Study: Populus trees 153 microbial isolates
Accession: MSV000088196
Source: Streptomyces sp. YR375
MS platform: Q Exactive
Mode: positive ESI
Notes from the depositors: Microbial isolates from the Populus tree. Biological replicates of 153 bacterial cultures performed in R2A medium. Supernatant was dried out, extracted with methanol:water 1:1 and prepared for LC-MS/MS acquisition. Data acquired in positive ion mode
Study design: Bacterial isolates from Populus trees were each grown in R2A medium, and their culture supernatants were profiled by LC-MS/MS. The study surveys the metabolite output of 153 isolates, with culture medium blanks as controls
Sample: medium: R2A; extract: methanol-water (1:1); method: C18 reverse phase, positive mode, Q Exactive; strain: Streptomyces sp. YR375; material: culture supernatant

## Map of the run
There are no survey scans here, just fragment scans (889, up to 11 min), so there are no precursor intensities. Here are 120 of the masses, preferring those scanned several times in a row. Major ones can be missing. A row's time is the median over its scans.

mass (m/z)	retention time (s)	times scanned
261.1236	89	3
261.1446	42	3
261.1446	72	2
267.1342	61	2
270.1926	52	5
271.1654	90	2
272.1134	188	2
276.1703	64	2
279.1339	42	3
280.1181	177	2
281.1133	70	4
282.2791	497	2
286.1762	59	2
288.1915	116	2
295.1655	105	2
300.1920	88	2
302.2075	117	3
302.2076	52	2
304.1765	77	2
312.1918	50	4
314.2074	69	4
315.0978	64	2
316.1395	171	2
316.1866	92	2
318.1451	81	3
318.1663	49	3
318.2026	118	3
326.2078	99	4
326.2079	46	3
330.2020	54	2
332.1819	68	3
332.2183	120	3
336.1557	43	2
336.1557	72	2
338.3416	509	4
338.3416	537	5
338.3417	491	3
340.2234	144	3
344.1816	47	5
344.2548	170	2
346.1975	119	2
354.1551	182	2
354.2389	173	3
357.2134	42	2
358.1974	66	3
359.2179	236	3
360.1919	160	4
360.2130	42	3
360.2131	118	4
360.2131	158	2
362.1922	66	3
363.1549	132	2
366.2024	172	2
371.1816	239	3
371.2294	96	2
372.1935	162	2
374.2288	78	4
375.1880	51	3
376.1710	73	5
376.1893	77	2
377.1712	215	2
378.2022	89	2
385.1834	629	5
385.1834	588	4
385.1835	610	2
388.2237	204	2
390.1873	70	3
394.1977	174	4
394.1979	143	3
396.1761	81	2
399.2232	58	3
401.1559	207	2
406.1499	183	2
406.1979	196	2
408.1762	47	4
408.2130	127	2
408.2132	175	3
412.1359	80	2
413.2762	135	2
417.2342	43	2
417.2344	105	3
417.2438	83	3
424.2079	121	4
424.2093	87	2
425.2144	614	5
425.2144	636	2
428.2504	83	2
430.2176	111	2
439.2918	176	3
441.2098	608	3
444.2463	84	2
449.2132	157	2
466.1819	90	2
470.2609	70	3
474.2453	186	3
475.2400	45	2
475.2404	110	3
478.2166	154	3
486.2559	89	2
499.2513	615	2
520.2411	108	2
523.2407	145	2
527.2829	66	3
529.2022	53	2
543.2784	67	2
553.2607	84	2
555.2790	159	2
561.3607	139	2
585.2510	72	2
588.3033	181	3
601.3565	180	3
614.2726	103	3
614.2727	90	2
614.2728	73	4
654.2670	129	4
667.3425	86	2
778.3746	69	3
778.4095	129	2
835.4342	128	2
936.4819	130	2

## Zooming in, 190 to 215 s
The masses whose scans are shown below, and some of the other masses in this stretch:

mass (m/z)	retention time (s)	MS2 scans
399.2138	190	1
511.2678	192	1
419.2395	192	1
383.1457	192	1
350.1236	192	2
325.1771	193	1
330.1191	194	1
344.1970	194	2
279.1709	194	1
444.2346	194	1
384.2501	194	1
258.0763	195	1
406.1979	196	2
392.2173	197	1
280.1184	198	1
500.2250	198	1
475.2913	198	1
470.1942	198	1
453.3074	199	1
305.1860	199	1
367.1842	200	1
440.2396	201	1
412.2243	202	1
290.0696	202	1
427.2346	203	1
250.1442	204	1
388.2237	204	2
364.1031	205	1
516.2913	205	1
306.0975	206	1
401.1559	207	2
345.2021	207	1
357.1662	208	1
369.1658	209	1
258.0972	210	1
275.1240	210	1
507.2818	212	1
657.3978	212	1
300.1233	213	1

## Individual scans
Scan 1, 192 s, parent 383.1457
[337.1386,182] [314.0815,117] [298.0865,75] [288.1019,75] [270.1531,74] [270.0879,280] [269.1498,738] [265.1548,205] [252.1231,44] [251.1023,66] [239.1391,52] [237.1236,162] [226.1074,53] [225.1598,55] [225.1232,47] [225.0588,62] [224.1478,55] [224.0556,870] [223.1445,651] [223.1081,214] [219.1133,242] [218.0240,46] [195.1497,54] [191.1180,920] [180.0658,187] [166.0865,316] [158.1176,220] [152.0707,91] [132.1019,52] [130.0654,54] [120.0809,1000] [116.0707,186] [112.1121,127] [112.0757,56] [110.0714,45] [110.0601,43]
Tentative composition C17H23N2O8+. Confidence 0.56.
Peak assignments: m/z 337.1386 C16H21N2O6+ (CH2O2 lost) | m/z 270.0879 C16H14O4+• | m/z 269.1498 C13H21N2O4+ (C4H2O4 lost) | m/z 265.1548 C14H21N2O3+ (C3H2O5 lost) | m/z 252.1231 C13H18NO4+ (C4H5NO4 lost) | m/z 251.1023 C12H15N2O4+ (C5H8O4 lost) | m/z 239.1391 C12H19N2O3+ (C5H4O5 lost) | m/z 237.1236 C12H17N2O3+ (C5H6O5 lost) | m/z 226.1074 C11H16NO4+ (C6H7NO4 lost) | m/z 225.1232 C11H17N2O3+ (C6H6O5 lost) | m/z 224.0556 C10H10NO5+ (C7H13NO3 lost) | m/z 223.1445 C12H19N2O2+ (C5H4O6 lost) | m/z 223.1081 C11H15N2O3+ (C6H8O5 lost) | m/z 219.1133 C12H15N2O2+ (C5H8O6 lost) | m/z 195.1497 C11H19N2O+ (C6H4O7 lost) | m/z 191.1180 C11H15N2O+ (C6H8O7 lost) | m/z 180.0658 C9H10NO3+ | m/z 166.0865 C9H12NO2+ | m/z 158.1176 C8H16NO2+ | m/z 152.0707 C8H10NO2+ | m/z 132.1019 C6H14NO2+ | m/z 130.0654 C9H8N+ | m/z 116.0707 C5H10NO2+ | m/z 112.1121 C7H14N+ | m/z 112.0757 C6H10NO+ | m/z 110.0601 C6H8NO+

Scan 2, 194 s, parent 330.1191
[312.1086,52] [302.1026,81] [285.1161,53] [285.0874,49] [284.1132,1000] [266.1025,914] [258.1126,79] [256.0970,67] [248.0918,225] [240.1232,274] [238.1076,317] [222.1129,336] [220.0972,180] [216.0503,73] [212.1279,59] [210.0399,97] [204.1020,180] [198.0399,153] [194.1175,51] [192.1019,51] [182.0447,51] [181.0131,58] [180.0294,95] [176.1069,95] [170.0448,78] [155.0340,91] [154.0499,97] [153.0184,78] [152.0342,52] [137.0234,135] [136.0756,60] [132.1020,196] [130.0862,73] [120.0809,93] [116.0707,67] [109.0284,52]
Ion C14H20NO8+, likely [M+H]+ of C14H19NO8; structure open. Confidence 0.97. Likely class: Carboxylic acids and derivatives.
Peak assignments: m/z 312.1086 C14H18NO7+ (H2O lost) | m/z 284.1132 C13H18NO6+ (CH2O2 lost) | m/z 266.1025 C13H16NO5+ (CH2O2 + H2O lost) | m/z 248.0918 C13H14NO4+ | m/z 240.1232 C12H18NO4+ (C2H2O4 lost) | m/z 238.1076 C12H16NO4+ (C2H4O4 lost) | m/z 222.1129 C12H16NO3+ (C2H4O5 lost) | m/z 220.0972 C12H14NO3+ (C2H6O5 lost) | m/z 216.0503 C8H10NO6+ (C6H10O2 lost) | m/z 212.1279 C11H18NO3+ (C3H2O5 lost) | m/z 210.0399 C9H8NO5+ (C5H12O3 lost) | m/z 204.1020 C12H14NO2+ (C2H6O6 lost) | m/z 198.0399 C8H8NO5+ (C6H12O3 lost) | m/z 194.1175 C11H16NO2+ (C3H4O6 lost) | m/z 192.1019 C11H14NO2+ (C3H6O6 lost) | m/z 182.0447 C8H8NO4+ (C6H12O4 lost) | m/z 181.0131 C8H5O5+ (C6H15NO3 lost) | m/z 180.0294 C8H6NO4+ (C6H14O4 lost) | m/z 176.1069 C11H14NO+ (C3H6O7 lost) | m/z 170.0448 C7H8NO4+ (C7H12O4 lost) | m/z 155.0340 C7H7O4+ (C7H13NO4 lost) | m/z 154.0499 C7H8NO3+ (C7H12O5 lost) | m/z 153.0184 C7H5O4+ (C7H15NO4 lost) | m/z 152.0342 C7H6NO3+ (C7H14O5 lost) | m/z 137.0234 C7H5O3+ (C7H15NO5 lost) | m/z 136.0756 C8H10NO+ (C6H10O7 lost) | m/z 132.1020 C6H14NO2+ (C8H6O6 lost) | m/z 130.0862 C6H12NO2+ | m/z 116.0707 C5H10NO2+ | m/z 109.0284 C6H5O2+

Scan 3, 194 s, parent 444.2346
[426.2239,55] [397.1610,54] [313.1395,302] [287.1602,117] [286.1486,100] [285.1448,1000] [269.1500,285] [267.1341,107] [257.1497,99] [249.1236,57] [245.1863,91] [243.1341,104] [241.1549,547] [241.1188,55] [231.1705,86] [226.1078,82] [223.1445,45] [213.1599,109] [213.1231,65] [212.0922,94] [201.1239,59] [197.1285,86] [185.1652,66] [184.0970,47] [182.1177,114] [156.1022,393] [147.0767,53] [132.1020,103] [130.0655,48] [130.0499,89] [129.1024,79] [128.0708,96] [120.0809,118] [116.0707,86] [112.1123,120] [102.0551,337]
Ion C20H34N3O8+, likely [M+H]+ of C20H33N3O8; structure open. Confidence 0.89.
Peak assignments: m/z 426.2239 C20H32N3O7+ (H2O lost) | m/z 313.1395 C14H21N2O6+ (C6H13NO2 lost) | m/z 287.1602 C13H23N2O5+ (C7H11NO3 lost) | m/z 285.1448 C13H21N2O5+ (C7H13NO3 lost) | m/z 269.1500 C13H21N2O4+ (C7H13NO4 lost) | m/z 267.1341 C13H19N2O4+ (C7H15NO4 lost) | m/z 257.1497 C12H21N2O4+ (C8H13NO4 lost) | m/z 249.1236 C13H17N2O3+ (C7H17NO5 lost) | m/z 245.1863 C12H25N2O3+ (C8H9NO5 lost) | m/z 243.1341 C11H19N2O4+ | m/z 241.1549 C12H21N2O3+ | m/z 241.1188 C11H17N2O4+ | m/z 231.1705 C11H23N2O3+ | m/z 226.1078 C11H16NO4+ | m/z 223.1445 C12H19N2O2+ | m/z 213.1599 C11H21N2O2+ | m/z 213.1231 C10H17N2O3+ | m/z 212.0922 C10H14NO4+ | m/z 201.1239 C9H17N2O3+ | m/z 197.1285 C10H17N2O2+ | m/z 185.1652 C10H21N2O+ | m/z 184.0970 C9H14NO3+ | m/z 182.1177 C10H16NO2+ | m/z 156.1022 C8H14NO2+ | m/z 147.0767 C5H11N2O3+ | m/z 132.1020 C6H14NO2+ | m/z 130.0655 C9H8N+ | m/z 130.0499 C5H8NO3+ | m/z 128.0708 C6H10NO2+ | m/z 116.0707 C5H10NO2+ | m/z 112.1123 C7H14N+ | m/z 102.0551 C4H8NO2+

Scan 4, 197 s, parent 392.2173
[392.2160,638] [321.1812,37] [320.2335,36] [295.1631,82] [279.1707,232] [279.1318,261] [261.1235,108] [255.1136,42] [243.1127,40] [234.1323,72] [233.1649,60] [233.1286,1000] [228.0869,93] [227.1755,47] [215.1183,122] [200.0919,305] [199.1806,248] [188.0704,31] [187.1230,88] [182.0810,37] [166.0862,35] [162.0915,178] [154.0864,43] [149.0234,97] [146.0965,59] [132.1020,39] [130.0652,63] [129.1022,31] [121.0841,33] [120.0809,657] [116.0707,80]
Ion C20H30N3O5+, likely [M+H]+ of C20H29N3O5; structure open. Confidence 0.97.
Peak assignments: m/z 392.2160 precursor | m/z 279.1707 C15H23N2O3+ (C5H7NO2 lost) | m/z 261.1235 C14H17N2O3+ (C6H13NO2 lost) | m/z 233.1649 C14H21N2O+ (C6H9NO4 lost) | m/z 233.1286 C13H17N2O2+ (C7H13NO3 lost) | m/z 228.0869 C10H14NO5+ (C10H16N2 lost) | m/z 227.1755 C12H23N2O2+ (C8H7NO3 lost) | m/z 215.1183 C13H15N2O+ (C7H15NO4 lost) | m/z 200.0919 C9H14NO4+ (C11H16N2O lost) | m/z 199.1806 C11H23N2O+ (C9H7NO4 lost) | m/z 187.1230 C12H15N2+ | m/z 162.0915 C10H12NO+ | m/z 154.0864 C8H12NO2+ | m/z 149.0234 C8H5O3+ | m/z 146.0965 C10H12N+ | m/z 130.0652 C9H8N+ | m/z 116.0707 C5H10NO2+

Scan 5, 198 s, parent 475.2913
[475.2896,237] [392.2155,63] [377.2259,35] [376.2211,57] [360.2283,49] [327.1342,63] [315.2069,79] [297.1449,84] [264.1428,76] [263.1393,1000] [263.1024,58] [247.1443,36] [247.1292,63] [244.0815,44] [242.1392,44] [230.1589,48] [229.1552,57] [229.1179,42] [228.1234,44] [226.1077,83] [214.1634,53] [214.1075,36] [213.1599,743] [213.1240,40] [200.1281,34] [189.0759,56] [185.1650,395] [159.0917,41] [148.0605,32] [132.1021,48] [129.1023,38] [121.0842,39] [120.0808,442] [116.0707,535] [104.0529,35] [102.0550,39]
Ion C25H39N4O5+, likely [M+H]+ of C25H38N4O5; structure open. Confidence 0.95. Likely class: Polypeptides.
Peak assignments: m/z 475.2896 precursor | m/z 360.2283 C20H30N3O3+ (C5H9NO2 lost) | m/z 315.2069 C19H27N2O2+ (C6H12N2O3 lost) | m/z 297.1449 C14H21N2O5+ (C11H18N2 lost) | m/z 263.1393 C14H19N2O3+ | m/z 263.1024 C13H15N2O4+ | m/z 247.1292 C10H19N2O5+ | m/z 242.1392 C12H20NO4+ | m/z 229.1552 C11H21N2O3+ | m/z 229.1179 C10H17N2O4+ | m/z 228.1234 C11H18NO4+ | m/z 226.1077 C11H16NO4+ | m/z 213.1599 C11H21N2O2+ | m/z 213.1240 C10H17N2O3+ | m/z 189.0759 C8H13O5+ | m/z 185.1650 C10H21N2O+ | m/z 159.0917 C10H11N2+ | m/z 132.1021 C6H14NO2+ | m/z 116.0707 C5H10NO2+
Structure candidates for C25H38N4O5 [M+H]+, most likely first: CC(C)CC(N)C(=O)NC(C(=O)NC(Cc1ccccc1)C(=O)N1CCCC1C(=O)O)C(C)C (in silico): 0.06 | CCC(C)C(N)C(=O)NC(C(=O)NC(Cc1ccccc1)C(=O)N1CCCC1C(=O)O)C(C)C (in silico): 0.04 | not listed: 0.90

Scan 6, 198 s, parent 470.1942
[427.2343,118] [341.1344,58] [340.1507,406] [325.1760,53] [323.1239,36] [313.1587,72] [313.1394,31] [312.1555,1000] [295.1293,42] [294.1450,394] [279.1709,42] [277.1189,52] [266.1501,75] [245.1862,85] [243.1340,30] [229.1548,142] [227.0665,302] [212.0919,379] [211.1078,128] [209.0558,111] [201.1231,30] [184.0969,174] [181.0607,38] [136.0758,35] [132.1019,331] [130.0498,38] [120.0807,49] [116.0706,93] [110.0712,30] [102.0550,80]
By mass alone: 132.1019 C6H14NO2+, 116.0706 C5H10NO2+, 102.0550 C4H8NO2+.

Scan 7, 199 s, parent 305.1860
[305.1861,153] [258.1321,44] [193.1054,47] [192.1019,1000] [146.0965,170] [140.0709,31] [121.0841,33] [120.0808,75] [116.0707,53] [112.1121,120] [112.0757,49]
Ion C17H25N2O3+, likely [M+H]+ of C17H24N2O3; structure open. Confidence 0.75. Likely class: Carboxylic acids and derivatives.
Peak assignments: m/z 305.1861 precursor | m/z 192.1019 C11H14NO2+ (C6H11NO lost) | m/z 146.0965 C10H12N+ (C7H13NO3 lost) | m/z 116.0707 C5H10NO2+ (C12H15NO lost) | m/z 112.1121 C7H14N+ (C10H11NO3 lost) | m/z 112.0757 C6H10NO+ (C11H15NO2 lost)

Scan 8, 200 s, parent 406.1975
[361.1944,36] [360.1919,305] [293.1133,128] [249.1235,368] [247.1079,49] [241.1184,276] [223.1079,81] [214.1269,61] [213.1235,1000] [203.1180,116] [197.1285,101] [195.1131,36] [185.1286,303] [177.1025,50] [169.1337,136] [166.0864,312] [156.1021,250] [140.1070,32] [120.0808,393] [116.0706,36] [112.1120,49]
Ion C20H28N3O6+, likely [M+H]+ of C20H27N3O6; structure open. Confidence 0.97.
Peak assignments: m/z 360.1919 C19H26N3O4+ (CH2O2 lost) | m/z 293.1133 C14H17N2O5+ (C6H11NO lost) | m/z 249.1235 C13H17N2O3+ (C7H11NO3 lost) | m/z 247.1079 C13H15N2O3+ (C7H13NO3 lost) | m/z 241.1184 C11H17N2O4+ (C9H11NO2 lost) | m/z 223.1079 C11H15N2O3+ (C9H13NO3 lost) | m/z 213.1235 C10H17N2O3+ (C10H11NO3 lost) | m/z 203.1180 C12H15N2O+ | m/z 197.1285 C10H17N2O2+ | m/z 185.1286 C9H17N2O2+ | m/z 177.1025 C10H13N2O+ | m/z 169.1337 C9H17N2O+ | m/z 166.0864 C9H12NO2+ | m/z 156.1021 C8H14NO2+ | m/z 112.1120 C7H14N+

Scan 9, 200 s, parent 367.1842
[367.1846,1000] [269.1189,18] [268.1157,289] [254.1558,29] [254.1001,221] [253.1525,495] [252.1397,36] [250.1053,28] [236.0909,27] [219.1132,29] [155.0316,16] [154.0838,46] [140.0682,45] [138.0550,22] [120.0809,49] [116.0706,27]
Ion C16H28N2NaO6+, likely [M+Na]+ of C16H28N2O6; structure open. Confidence 0.97.
Peak assignments: m/z 367.1846 precursor | m/z 268.1157 C11H19NNaO5+ (C5H9NO lost) | m/z 254.1001 C10H17NNaO5+ (C6H11NO lost) | m/z 253.1525 C11H22N2NaO3+ (C5H6O3 lost) | m/z 250.1053 C11H17NNaO4+ (C5H11NO2 lost) | m/z 154.0838 C6H13NNaO2+ | m/z 140.0682 C5H11NNaO2+ | m/z 138.0550 C7H8NO2+ | m/z 116.0706 C5H10NO2+
Structure candidates for C16H28N2O6 [M+Na]+, most likely first: CC(C)CC(NC(=O)CCCC(=O)O)C(=O)NC(C(=O)O)C(C)C (in silico): 0.07 | CC(C)CC(NC(=O)C(NC(=O)CCCC(=O)O)C(C)C)C(=O)O (in silico): 0.03 | not listed: 0.90

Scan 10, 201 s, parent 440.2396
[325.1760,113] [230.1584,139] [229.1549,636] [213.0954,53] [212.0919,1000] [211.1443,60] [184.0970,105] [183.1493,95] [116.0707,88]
Ion C21H34N3O7+, likely [M+H]+ of C21H33N3O7; structure open. Confidence 0.96.
Peak assignments: m/z 325.1760 C16H25N2O5+ (C5H9NO2 lost) | m/z 229.1549 C11H21N2O3+ | m/z 212.0919 C10H14NO4+ | m/z 211.1443 C11H19N2O2+ | m/z 184.0970 C9H14NO3+ | m/z 183.1493 C10H19N2O+ | m/z 116.0707 C5H10NO2+

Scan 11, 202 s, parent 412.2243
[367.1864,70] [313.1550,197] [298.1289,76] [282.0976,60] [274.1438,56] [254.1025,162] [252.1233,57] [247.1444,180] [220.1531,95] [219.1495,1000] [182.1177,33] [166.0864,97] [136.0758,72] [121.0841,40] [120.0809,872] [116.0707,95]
Ion C23H30N3O4+, likely [M+H]+ of C23H29N3O4; structure open. Confidence 0.95.
Peak assignments: m/z 313.1550 C18H21N2O3+ (C5H9NO lost) | m/z 274.1438 C16H20NO3+ (C7H10N2O lost) | m/z 252.1233 C13H18NO4+ (C10H12N2 lost) | m/z 247.1444 C14H19N2O2+ (C9H11NO2 lost) | m/z 219.1495 C13H19N2O+ (C10H11NO3 lost) | m/z 166.0864 C9H12NO2+ | m/z 136.0758 C8H10NO+ | m/z 116.0707 C5H10NO2+
Structure candidates for C23H29N3O4 [M+H]+, most likely first: Val-Phe-Phe, CC(C)C(N)C(=O)NC(Cc1ccccc1)C(=O)NC(Cc1ccccc1)C(=O)O: 0.22 | Phe-Val-Phe, CC(C)C(NC(=O)C(N)Cc1ccccc1)C(=O)NC(Cc1ccccc1)C(=O)O: 0.07 | not listed: 0.71

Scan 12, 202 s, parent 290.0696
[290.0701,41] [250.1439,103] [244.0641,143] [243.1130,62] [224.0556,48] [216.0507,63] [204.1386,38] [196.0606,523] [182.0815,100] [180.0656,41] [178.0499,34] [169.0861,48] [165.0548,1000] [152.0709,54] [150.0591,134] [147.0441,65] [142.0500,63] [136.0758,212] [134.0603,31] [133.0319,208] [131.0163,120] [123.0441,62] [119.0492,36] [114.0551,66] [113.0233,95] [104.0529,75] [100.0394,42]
Ion C11H16NO6S+, likely [M+H]+ of C11H15NO6S; structure open. Confidence 0.91.
Peak assignments: m/z 290.0701 precursor | m/z 244.0641 C10H14NO4S+ (CH2O2 lost) | m/z 224.0556 C10H10NO5+ | m/z 216.0507 C8H10NO6+ (C3H6S lost) | m/z 196.0606 C9H10NO4+ (C2H6O2S lost) | m/z 182.0815 C9H12NO3+ (C2H4O3S lost) | m/z 180.0656 C9H10NO3+ (C2H6O3S lost) | m/z 169.0861 C9H13O3+ (C2H3NO3S lost) | m/z 165.0548 C9H9O3+ (C2H7NO3S lost) | m/z 152.0709 C8H10NO2+ (C3H6O4S lost) | m/z 150.0591 C5H12NO2S+ (C6H4O4 lost) | m/z 147.0441 C9H7O2+ | m/z 142.0500 C6H8NO3+ (C5H8O3S lost) | m/z 136.0758 C8H10NO+ (C3H6O5S lost) | m/z 133.0319 C5H9O2S+ (C6H7NO4 lost) | m/z 131.0163 C5H7O2S+ (C6H9NO4 lost) | m/z 123.0441 C7H7O2+ (C4H9NO4S lost) | m/z 114.0551 C5H8NO2+ (C6H8O4S lost) | m/z 113.0233 C5H5O3+ (C6H11NO3S lost) | m/z 104.0529 C4H10NS+ (C7H6O6 lost) | m/z 100.0394 C4H6NO2+ (C7H10O4S lost)
Structure candidates for C11H15NO6S [M+H]+, most likely first: CSCCC(NC(=O)C(O)=CC=CC(=O)O)C(=O)O (in silico): 0.11 | CSCCC(NC(=O)C=CCC(=O)C(=O)O)C(=O)O (in silico): 0.05 | CSCCC(NC(=O)C=CC(O)=CC(=O)O)C(=O)O (in silico): 0.05 | not listed: 0.79

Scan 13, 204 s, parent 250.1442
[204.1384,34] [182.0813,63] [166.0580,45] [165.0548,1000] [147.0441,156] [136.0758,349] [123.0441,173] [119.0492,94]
Ion formula C14H20NO3+; adduct and structure open. Confidence 1.00. Likely class: Carboxylic acids and derivatives.
Peak assignments: m/z 182.0813 C9H12NO3+ (C5H8 lost) | m/z 165.0548 C9H9O3+ (C5H11N lost) | m/z 147.0441 C9H7O2+ (C5H13NO lost) | m/z 136.0758 C8H10NO+ (C6H10O2 lost) | m/z 123.0441 C7H7O2+ (C7H13NO lost) | m/z 119.0492 C8H7O+ (C6H13NO2 lost)

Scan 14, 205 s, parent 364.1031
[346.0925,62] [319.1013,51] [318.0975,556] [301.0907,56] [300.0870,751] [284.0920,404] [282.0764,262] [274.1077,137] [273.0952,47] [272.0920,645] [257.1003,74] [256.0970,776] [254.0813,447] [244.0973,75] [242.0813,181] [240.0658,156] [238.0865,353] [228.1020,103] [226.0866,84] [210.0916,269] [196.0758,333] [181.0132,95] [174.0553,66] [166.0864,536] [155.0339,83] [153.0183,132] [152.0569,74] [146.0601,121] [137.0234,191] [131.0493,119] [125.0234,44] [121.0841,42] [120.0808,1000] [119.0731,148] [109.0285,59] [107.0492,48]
Ion C17H18NO8+, likely [M+H]+ of C17H17NO8; structure open. Confidence 0.97. Likely class: Carboxylic acids and derivatives.
Peak assignments: m/z 346.0925 C17H16NO7+ (H2O lost) | m/z 318.0975 C16H16NO6+ (CH2O2 lost) | m/z 300.0870 C16H14NO5+ (CH2O2 + H2O lost) | m/z 284.0920 C16H14NO4+ (CH4O4 lost) | m/z 282.0764 C16H12NO4+ | m/z 274.1077 C15H16NO4+ (C2H2O4 lost) | m/z 272.0920 C15H14NO4+ (C2H4O4 lost) | m/z 256.0970 C15H14NO3+ (C2H4O5 lost) | m/z 254.0813 C15H12NO3+ (C2H6O5 lost) | m/z 244.0973 C14H14NO3+ (C3H4O5 lost) | m/z 242.0813 C14H12NO3+ (C3H6O5 lost) | m/z 240.0658 C14H10NO3+ (C3H8O5 lost) | m/z 238.0865 C15H12NO2+ (C2H6O6 lost) | m/z 228.1020 C14H14NO2+ (C3H4O6 lost) | m/z 226.0866 C14H12NO2+ (C3H6O6 lost) | m/z 210.0916 C14H12NO+ (C3H6O7 lost) | m/z 196.0758 C13H10NO+ (C4H8O7 lost) | m/z 181.0132 C8H5O5+ (C9H13NO3 lost) | m/z 174.0553 C10H8NO2+ (C7H10O6 lost) | m/z 166.0864 C9H12NO2+ (C8H6O6 lost) | m/z 155.0339 C7H7O4+ | m/z 153.0183 C7H5O4+ | m/z 146.0601 C9H8NO+ | m/z 137.0234 C7H5O3+ | m/z 131.0493 C9H7O+ | m/z 125.0234 C6H5O3+ | m/z 119.0731 C8H9N+• | m/z 109.0285 C6H5O2+ | m/z 107.0492 C7H7O+

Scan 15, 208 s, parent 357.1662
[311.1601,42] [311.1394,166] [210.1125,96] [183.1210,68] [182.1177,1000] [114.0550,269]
Tentative composition C16H25N2O7+. Confidence 0.81.
Peak assignments: m/z 311.1601 C15H23N2O5+ (CH2O2 lost) | m/z 210.1125 C11H16NO3+ (C5H9NO4 lost) | m/z 182.1177 C10H16NO2+ (C6H9NO5 lost) | m/z 114.0550 C5H8NO2+

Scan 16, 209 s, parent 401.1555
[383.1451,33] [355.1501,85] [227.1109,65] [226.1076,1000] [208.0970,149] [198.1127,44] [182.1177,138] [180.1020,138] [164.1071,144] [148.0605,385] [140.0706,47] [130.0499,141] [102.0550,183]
Ion C17H25N2O9+, likely [M+H]+ of C17H24N2O9; structure open. Confidence 0.87.
Peak assignments: m/z 355.1501 C16H23N2O7+ (CH2O2 lost) | m/z 226.1076 C11H16NO4+ (C6H9NO5 lost) | m/z 208.0970 C11H14NO3+ (C6H11NO6 lost) | m/z 198.1127 C10H16NO3+ | m/z 182.1177 C10H16NO2+ | m/z 180.1020 C10H14NO2+ | m/z 164.1071 C10H14NO+ | m/z 148.0605 C5H10NO4+ | m/z 140.0706 C7H10NO2+ | m/z 130.0499 C5H8NO3+ | m/z 102.0550 C4H8NO2+

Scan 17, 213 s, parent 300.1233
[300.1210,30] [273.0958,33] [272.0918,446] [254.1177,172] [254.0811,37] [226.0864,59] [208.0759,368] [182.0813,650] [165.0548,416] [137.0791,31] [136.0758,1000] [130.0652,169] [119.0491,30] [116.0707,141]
Ion C17H18NO4+, likely [M+H]+ of C17H17NO4; structure open. Confidence 0.94. Likely class: Carboxylic acids and derivatives.
Peak assignments: m/z 300.1210 precursor | m/z 272.0918 C15H14NO4+ (C2H4 lost) | m/z 254.1177 C16H16NO2+ (CH2O2 lost) | m/z 226.0864 C14H12NO2+ (C3H6O2 lost) | m/z 208.0759 C14H10NO+ (C3H8O3 lost) | m/z 182.0813 C9H12NO3+ (C8H6O lost) | m/z 165.0548 C9H9O3+ (C8H9NO lost) | m/z 136.0758 C8H10NO+ (C9H8O3 lost) | m/z 130.0652 C9H8N+ (C8H10O4 lost) | m/z 116.0707 C5H10NO2+ (C12H8O2 lost)

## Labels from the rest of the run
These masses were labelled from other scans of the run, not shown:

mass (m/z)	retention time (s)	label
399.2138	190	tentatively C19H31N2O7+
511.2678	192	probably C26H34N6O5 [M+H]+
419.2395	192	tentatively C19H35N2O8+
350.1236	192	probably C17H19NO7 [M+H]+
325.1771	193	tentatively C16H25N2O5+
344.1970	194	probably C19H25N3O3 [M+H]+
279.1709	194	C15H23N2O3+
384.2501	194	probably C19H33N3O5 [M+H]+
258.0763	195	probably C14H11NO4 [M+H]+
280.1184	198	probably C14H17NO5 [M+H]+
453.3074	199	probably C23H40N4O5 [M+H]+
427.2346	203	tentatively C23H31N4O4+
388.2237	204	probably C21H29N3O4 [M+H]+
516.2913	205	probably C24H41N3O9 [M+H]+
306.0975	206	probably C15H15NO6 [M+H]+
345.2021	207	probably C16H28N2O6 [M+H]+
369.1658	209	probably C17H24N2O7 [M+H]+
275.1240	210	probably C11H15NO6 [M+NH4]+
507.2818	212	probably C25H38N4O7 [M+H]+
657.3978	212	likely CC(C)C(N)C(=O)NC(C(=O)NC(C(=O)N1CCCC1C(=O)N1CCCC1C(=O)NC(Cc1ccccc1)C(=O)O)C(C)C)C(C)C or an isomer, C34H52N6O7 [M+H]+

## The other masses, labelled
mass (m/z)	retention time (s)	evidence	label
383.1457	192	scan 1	tentatively C17H23N2O8+
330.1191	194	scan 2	probably C14H19NO8 [M+H]+
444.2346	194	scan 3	probably C20H33N3O8 [M+H]+
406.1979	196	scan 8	probably C20H27N3O6 [M+H]+
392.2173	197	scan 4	probably C20H29N3O5 [M+H]+
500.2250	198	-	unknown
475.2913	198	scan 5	probably C25H38N4O5 [M+H]+
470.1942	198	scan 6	unknown
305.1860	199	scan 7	probably C17H24N2O3 [M+H]+
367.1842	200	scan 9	probably C16H28N2O6 [M+Na]+
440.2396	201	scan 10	probably C21H33N3O7 [M+H]+
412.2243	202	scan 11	probably C23H29N3O4 [M+H]+
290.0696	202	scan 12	probably C11H15NO6S [M+H]+
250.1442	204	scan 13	C14H20NO3+
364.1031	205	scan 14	probably C17H17NO8 [M+H]+
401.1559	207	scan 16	probably C17H24N2O9 [M+H]+
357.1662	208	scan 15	tentatively C16H25N2O7+
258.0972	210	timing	probably [M+H]+ of the molecule that gives 275.1240 (C11H15NO6)
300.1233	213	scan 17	probably C17H17NO4 [M+H]+

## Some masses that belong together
- At 210 s, 2 masses probably come from one molecule, C11H15NO6: 275.1240 [M+NH4]+ and 258.0972 [M+H]+.